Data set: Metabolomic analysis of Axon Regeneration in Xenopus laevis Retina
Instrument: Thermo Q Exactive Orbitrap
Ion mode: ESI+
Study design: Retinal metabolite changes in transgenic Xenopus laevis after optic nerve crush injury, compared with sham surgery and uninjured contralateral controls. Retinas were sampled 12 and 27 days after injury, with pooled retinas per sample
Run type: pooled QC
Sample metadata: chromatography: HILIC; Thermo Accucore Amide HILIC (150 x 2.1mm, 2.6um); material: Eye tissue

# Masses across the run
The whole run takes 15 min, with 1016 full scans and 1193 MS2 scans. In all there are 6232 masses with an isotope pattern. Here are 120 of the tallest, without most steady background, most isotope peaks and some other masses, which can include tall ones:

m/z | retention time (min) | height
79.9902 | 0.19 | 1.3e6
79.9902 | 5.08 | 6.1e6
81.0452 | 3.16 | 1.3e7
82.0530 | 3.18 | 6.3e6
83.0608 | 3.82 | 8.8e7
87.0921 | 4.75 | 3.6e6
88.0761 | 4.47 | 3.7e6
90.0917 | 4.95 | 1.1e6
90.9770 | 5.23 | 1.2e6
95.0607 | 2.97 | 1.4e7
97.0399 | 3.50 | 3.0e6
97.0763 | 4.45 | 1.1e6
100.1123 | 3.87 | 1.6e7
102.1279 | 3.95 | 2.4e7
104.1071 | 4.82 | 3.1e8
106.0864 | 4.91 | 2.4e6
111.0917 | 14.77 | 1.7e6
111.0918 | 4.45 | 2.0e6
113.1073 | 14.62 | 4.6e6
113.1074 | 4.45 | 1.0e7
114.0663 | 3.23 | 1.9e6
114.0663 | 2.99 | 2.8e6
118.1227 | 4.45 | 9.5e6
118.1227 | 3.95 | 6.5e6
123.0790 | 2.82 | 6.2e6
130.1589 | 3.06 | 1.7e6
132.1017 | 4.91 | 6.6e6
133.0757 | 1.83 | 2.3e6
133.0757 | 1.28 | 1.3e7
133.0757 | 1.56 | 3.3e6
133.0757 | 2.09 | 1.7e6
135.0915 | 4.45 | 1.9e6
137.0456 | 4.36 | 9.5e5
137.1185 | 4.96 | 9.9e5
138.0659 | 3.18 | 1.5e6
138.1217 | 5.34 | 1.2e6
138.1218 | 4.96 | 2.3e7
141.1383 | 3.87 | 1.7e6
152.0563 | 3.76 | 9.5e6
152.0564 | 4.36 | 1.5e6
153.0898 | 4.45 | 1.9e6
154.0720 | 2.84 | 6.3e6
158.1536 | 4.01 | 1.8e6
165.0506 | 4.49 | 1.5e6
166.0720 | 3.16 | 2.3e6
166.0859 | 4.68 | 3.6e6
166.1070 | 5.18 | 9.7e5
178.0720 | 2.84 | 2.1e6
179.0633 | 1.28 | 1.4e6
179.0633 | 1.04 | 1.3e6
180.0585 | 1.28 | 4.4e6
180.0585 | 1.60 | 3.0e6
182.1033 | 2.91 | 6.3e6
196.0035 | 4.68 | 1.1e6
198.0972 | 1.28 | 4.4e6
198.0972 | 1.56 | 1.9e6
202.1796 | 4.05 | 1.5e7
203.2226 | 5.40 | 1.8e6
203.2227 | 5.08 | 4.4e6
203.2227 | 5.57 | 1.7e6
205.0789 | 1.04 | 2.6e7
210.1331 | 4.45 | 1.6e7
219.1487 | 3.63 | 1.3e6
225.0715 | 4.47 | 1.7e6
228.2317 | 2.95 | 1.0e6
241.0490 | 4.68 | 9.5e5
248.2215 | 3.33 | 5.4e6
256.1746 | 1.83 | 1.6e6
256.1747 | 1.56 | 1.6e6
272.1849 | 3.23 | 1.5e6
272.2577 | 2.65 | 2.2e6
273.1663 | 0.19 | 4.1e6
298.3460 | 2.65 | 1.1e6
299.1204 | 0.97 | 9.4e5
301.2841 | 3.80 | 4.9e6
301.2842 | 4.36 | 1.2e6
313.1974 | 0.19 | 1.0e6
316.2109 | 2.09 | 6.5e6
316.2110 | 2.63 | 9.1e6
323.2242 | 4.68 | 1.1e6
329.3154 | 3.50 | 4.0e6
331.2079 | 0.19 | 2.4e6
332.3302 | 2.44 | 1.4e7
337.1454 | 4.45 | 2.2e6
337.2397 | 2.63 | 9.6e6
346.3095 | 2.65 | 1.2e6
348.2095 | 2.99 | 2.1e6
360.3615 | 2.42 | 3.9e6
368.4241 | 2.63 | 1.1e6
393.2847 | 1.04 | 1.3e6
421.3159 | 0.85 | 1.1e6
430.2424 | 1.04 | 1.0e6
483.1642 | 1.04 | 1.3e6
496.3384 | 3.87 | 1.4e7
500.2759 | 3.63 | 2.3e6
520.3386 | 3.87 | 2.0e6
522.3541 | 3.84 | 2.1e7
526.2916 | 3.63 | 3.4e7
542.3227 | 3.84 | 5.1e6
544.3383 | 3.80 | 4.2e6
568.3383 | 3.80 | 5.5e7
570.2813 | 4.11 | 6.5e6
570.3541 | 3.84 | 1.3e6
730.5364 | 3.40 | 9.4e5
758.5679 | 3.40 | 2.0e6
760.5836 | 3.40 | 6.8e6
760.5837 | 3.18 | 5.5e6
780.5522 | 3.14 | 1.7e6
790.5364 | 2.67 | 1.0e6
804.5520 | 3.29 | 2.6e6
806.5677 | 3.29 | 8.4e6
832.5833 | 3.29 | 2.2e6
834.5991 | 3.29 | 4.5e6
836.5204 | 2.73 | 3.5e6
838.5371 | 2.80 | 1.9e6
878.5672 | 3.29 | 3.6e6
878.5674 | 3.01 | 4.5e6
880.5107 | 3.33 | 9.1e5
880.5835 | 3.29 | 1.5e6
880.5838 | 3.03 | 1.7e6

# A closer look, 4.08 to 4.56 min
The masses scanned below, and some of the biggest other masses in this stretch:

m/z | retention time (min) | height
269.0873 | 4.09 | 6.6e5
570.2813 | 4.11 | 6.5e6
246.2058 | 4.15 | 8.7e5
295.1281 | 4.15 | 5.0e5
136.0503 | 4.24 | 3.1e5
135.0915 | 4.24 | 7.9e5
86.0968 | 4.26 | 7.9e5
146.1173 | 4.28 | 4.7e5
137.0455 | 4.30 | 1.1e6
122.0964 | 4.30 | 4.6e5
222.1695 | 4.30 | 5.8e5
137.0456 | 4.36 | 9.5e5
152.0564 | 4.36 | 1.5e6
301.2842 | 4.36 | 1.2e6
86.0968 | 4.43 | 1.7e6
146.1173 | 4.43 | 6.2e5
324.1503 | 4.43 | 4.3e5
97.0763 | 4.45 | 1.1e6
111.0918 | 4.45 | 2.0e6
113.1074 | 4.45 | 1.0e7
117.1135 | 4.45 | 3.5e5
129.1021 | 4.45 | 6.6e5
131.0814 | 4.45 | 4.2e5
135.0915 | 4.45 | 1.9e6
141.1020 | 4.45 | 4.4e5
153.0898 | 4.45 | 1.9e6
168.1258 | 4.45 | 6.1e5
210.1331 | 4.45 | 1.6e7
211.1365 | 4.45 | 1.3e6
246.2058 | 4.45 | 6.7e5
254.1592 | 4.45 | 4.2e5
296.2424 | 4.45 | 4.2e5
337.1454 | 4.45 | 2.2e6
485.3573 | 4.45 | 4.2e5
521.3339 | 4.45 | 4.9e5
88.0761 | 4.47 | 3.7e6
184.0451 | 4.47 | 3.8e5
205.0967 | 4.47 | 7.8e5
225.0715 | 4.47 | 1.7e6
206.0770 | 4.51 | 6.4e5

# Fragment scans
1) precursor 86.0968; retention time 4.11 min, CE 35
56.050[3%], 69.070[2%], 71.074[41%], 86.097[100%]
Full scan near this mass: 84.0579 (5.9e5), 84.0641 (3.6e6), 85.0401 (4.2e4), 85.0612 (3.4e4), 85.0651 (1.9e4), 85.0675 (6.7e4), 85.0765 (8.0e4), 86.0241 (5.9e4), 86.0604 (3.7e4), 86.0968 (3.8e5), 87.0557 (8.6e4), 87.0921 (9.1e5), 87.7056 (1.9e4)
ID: Tentative composition C5H12N+. (p = 0.84).
Candidates, with the chance of each:
- n,n,n-trimethylethenaminium, C=C[N+](C)(C)C as [M]+ (0.17)
- diethyl(methanidylidene)azanium, [CH-]=[N+](CC)CC as [M+H]+ (0.07)
- N-ethenyl-N-methylethanamine, C=CN(C)CC as [M+H]+ (0.03)
- something else (0.73)
Annotated peaks:
- 56.050 = C3H6N+
- 69.070 = C5H9+
- 86.097 = precursor

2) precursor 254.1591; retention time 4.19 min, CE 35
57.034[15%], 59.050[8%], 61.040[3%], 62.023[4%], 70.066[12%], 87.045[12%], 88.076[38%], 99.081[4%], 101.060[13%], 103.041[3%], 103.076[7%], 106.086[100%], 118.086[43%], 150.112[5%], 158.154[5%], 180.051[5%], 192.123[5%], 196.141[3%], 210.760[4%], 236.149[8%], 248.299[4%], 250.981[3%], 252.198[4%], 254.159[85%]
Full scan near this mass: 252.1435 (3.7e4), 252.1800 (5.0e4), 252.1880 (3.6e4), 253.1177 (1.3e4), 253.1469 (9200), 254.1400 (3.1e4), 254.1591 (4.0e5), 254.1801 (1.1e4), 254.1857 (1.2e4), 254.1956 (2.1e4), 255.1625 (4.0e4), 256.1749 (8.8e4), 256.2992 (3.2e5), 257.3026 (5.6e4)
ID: Ion C10H24NO6+, likely [M+H]+ of C10H23NO6; structure open. (p = 0.93).
Annotated peaks:
- 57.034 = C3H5O+
- 59.050 = C3H7O+
- 70.066 = C4H8N+
- 87.045 = C4H7O2+
- 88.076 = C4H10NO+
- 101.060 = C5H9O2+
- 103.076 = C5H11O2+
- 106.086 = C4H12NO2+
- 118.086 = C5H12NO2+
- 150.112 = C6H16NO3+
- 158.154 = C9H20NO+
- 192.123 = C8H18NO4+
- 236.149 = C10H22NO5+
- 254.159 = precursor

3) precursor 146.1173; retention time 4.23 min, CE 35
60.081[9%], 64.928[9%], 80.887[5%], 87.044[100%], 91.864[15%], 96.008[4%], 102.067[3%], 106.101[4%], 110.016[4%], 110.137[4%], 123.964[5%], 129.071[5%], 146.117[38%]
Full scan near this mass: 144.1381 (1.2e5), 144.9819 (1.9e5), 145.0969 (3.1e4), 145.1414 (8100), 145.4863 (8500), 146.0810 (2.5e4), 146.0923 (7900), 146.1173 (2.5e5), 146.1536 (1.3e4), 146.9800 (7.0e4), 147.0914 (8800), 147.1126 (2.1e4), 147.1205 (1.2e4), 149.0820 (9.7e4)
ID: Tentatively Acetylcholine, CC(=O)OCC[N+](C)(C)C (C7H16NO2, [M]+). The call may need more than this one scan. (p = 0.55).
Candidates for C7H16NO2 [M]+, with the chance of each:
- Acetylcholine, CC(=O)OCC[N+](C)(C)C (0.55)
- something else (0.45)
Annotated peaks:
- 60.081 = C3H10N+
- 87.044 = C4H7O2+
- 146.117 = precursor

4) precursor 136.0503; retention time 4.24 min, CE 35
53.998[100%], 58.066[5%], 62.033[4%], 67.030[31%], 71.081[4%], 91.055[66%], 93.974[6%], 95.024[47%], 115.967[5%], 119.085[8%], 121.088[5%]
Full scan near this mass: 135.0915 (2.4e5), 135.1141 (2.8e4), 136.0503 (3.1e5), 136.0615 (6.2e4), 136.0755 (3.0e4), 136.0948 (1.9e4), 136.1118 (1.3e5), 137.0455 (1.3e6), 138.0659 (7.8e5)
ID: Composition C6H6N3O+; not identified further. (p = 0.97).
Annotated peaks:
- 53.998 = C2NO+
- 67.030 = C3H3N2+
- 95.024 = C4H3N2O+

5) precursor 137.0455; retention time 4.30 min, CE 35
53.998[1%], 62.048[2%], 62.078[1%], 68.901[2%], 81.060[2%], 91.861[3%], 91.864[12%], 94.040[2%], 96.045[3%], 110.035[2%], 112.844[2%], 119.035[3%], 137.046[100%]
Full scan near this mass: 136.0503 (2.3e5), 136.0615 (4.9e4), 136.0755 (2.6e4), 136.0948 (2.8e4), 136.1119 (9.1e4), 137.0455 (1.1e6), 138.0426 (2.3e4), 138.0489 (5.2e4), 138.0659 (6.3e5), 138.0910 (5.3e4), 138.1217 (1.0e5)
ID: Tentative composition C5H5N4O+. This scan alone may not settle the call.

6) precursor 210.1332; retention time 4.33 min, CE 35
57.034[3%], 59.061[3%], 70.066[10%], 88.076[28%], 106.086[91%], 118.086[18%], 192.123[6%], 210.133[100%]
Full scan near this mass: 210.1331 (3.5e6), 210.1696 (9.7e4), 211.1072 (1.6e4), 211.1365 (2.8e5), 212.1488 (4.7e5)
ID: Likely bis-tris, OCCN(CCO)C(CO)(CO)CO (C8H19NO5, [M+H]+). (p = 0.87). Class: Organonitrogen compounds.
Candidates for C8H19NO5 [M+H]+, with the chance of each:
- bis-tris, OCCN(CCO)C(CO)(CO)CO (0.87)
- something else (0.13)
Annotated peaks:
- 70.066 = C4H8N+
- 88.076 = C4H10NO+
- 106.086 = C4H12NO2+ from *N(CCO)CCO
- 118.086 = C5H12NO2+
- 192.123 = C8H18NO4+
- 210.133 = precursor

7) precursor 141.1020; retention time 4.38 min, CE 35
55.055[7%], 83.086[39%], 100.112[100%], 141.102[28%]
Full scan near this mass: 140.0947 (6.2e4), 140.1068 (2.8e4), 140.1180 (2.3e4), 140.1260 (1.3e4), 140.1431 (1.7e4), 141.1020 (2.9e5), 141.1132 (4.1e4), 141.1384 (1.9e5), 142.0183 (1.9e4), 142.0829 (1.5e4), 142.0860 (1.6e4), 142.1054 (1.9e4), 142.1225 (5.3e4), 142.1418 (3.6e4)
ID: Tentative composition C7H13N2O+. Some main peaks are unassigned, so the spectrum may be mixed.

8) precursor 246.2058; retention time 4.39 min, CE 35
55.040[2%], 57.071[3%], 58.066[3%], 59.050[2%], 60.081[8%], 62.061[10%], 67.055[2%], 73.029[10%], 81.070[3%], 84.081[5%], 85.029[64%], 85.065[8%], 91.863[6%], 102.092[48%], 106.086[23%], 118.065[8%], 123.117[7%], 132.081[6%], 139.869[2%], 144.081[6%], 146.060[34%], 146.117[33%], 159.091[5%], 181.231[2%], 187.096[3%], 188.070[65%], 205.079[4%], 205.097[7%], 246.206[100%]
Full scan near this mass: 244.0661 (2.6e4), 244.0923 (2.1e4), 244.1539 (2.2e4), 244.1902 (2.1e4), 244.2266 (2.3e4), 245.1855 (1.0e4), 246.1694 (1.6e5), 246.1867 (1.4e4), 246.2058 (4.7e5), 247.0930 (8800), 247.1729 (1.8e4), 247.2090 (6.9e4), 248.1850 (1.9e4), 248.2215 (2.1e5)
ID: Composition C13H28NO3+; not identified further. This scan alone may not settle the call. (p = 0.96).
Candidates, with the chance of each:
- CC1(C)CC(O)CC(C)(C)N1CCOCCO as [M+H]+ (in silico) (0.12)
- CC1(C)CC(O)CC(C)(C)[N+]1(CCO)CCO as [M]+ (0.04)
- CC1(C)CC(OCCO)CC(C)(C)N1CCO as [M+H]+ (0.03)
- something else (0.81)
Annotated peaks:
- 57.071 = C4H9+
- 58.066 = C3H8N+
- 60.081 = C3H10N+
- 62.061 = C2H8NO+
- 73.029 = C3H5O2+
- 81.070 = C6H9+
- 84.081 = C5H10N+
- 85.029 = C4H5O2+
- 85.065 = C5H9O+
- 102.092 = C5H12NO+
- 106.086 = C4H12NO2+
- 123.117 = C9H15+
- 146.117 = C7H16NO2+
- 246.206 = precursor

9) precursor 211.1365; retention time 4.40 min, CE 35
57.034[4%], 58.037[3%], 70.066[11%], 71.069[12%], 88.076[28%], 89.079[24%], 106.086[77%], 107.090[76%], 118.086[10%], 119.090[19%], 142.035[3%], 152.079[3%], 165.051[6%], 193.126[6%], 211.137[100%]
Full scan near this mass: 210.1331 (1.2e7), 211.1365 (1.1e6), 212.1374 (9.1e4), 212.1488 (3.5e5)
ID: Composition C8H20NO5+; not identified further. The selected precursor is its M+1 isotope peak.

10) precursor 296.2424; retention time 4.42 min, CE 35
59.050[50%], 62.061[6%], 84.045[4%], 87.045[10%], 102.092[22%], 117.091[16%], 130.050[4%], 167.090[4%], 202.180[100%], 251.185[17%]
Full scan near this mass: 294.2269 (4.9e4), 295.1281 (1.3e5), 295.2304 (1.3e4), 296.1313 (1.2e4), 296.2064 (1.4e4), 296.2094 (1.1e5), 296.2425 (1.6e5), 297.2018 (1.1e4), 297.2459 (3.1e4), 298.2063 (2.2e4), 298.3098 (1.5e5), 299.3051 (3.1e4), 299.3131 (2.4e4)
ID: Tentative composition C14H34NO5+. The call may need more than this one scan. (p = 0.82).
Annotated peaks:
- 59.050 = C3H7O+
- 87.045 = C4H7O2+
- 117.091 = C6H13O2+
- 202.180 = C11H24NO2+

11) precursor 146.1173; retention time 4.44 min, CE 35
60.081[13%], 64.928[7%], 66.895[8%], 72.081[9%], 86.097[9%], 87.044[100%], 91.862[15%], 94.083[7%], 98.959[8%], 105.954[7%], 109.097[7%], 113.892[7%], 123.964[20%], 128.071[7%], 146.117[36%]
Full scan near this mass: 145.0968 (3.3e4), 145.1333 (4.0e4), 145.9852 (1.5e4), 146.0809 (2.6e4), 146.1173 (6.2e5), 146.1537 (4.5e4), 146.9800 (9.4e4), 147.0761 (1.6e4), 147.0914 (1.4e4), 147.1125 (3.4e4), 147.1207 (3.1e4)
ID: Tentative composition C7H16NO2+. The call may need more than this one scan. (p = 0.84).
Candidates for C7H16NO2 [M]+, with the chance of each:
- Acetylcholine, CC(=O)OCC[N+](C)(C)C (0.51)
- Deoxycarnitine, C[N+](C)(C)CCCC(=O)O (0.04)
- something else (0.45)
Annotated peaks:
- 60.081 = C3H10N+
- 72.081 = C4H10N+
- 86.097 = C5H12N+
- 87.044 = C4H7O2+
- 146.117 = precursor

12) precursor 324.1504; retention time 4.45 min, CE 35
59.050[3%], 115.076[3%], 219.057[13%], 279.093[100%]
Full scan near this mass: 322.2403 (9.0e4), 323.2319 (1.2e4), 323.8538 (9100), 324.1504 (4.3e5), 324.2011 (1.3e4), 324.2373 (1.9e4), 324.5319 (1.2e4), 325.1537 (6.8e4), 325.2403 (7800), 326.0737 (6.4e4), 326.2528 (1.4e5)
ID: Tentative composition C20H23NOP+.

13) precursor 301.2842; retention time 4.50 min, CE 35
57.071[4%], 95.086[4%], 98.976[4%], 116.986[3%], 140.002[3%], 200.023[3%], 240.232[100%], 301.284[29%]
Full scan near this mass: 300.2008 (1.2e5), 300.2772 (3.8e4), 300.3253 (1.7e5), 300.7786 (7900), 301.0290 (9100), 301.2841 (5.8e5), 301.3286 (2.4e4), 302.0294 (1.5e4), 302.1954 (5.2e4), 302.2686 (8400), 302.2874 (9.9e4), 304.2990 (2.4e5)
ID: Composition C17H37N2O2+; not identified further.

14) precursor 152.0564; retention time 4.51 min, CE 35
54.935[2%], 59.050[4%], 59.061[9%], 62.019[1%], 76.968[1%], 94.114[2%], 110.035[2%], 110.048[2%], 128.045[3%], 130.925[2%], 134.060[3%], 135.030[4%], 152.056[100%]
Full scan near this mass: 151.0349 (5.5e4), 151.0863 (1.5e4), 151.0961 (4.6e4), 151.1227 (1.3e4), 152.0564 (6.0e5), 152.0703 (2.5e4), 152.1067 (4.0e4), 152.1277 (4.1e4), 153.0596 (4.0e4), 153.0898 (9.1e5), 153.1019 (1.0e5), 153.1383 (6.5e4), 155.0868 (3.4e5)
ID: Composition C5H6N5O+; not identified further. This scan alone may not settle the call.

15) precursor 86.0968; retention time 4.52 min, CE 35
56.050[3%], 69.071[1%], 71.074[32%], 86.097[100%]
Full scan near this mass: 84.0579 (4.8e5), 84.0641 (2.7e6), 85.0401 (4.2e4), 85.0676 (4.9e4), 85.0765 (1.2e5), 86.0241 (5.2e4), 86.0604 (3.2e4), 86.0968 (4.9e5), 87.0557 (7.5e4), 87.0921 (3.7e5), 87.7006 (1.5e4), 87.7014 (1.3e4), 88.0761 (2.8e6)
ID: Tentative composition C5H12N+. (p = 0.84).
Candidates, with the chance of each:
- n,n,n-trimethylethenaminium, C=C[N+](C)(C)C as [M]+ (0.17)
- diethyl(methanidylidene)azanium, [CH-]=[N+](CC)CC as [M+H]+ (0.07)
- N-ethenyl-N-methylethanamine, C=CN(C)CC as [M+H]+ (0.03)
- something else (0.73)
Annotated peaks:
- 56.050 = C3H6N+
- 69.071 = C5H9+
- 86.097 = precursor

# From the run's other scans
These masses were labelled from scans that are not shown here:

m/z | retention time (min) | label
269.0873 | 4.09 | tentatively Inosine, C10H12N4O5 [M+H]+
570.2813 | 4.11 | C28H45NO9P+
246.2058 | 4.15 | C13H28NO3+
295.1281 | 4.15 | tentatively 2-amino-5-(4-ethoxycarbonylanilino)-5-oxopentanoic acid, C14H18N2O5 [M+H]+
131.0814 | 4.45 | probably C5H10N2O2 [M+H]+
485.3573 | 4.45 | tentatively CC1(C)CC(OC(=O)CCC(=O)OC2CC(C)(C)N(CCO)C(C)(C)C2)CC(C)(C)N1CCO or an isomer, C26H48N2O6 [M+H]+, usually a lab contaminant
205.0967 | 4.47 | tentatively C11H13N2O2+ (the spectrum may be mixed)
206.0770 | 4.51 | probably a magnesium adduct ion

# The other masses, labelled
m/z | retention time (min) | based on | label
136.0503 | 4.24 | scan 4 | C6H6N3O+
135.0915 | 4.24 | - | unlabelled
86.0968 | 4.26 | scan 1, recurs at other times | tentatively C5H12N+ (perhaps background, or a peak's tail)
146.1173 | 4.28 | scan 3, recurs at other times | tentatively Acetylcholine, C7H16NO2 [M]+ (perhaps background, or a peak's tail)
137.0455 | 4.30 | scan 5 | tentatively C5H5N4O+
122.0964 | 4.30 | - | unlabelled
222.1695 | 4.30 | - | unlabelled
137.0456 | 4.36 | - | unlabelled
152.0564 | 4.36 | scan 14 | probably C5H6N5O+
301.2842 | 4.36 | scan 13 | probably C17H37N2O2+
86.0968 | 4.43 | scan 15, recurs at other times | tentatively C5H12N+ (perhaps background, or a peak's tail)
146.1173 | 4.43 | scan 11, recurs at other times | tentatively C7H16NO2+ (perhaps background, or a peak's tail)
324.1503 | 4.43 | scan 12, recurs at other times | tentatively C20H23NOP+ (perhaps background, or a peak's tail)
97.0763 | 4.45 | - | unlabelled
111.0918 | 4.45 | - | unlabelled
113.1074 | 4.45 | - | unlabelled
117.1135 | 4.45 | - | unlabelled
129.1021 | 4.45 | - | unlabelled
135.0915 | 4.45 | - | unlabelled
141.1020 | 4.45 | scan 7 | tentatively C7H13N2O+ (the spectrum may be mixed)
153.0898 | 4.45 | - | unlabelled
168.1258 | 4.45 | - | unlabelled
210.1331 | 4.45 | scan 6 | likely bis-tris, C8H19NO5 [M+H]+, usually a lab contaminant
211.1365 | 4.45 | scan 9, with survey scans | probably an isotope peak of 210.1331
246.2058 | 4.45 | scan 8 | probably C13H28NO3+
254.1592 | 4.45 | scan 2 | probably C10H23NO6 [M+H]+
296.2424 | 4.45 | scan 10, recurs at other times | tentatively C14H34NO5+ (perhaps background, or a peak's tail)
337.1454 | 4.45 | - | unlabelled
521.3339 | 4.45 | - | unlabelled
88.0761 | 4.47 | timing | probably an in-source fragment of the molecule that gives 210.1331 (likely bis-tris), usually a lab contaminant
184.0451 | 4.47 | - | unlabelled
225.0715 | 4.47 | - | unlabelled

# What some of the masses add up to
- At 4.45 min, 2 masses probably come from one molecule, likely bis-tris (C8H19NO5), usually a lab contaminant: 210.1331 [M+H]+ and 88.0761 fragment.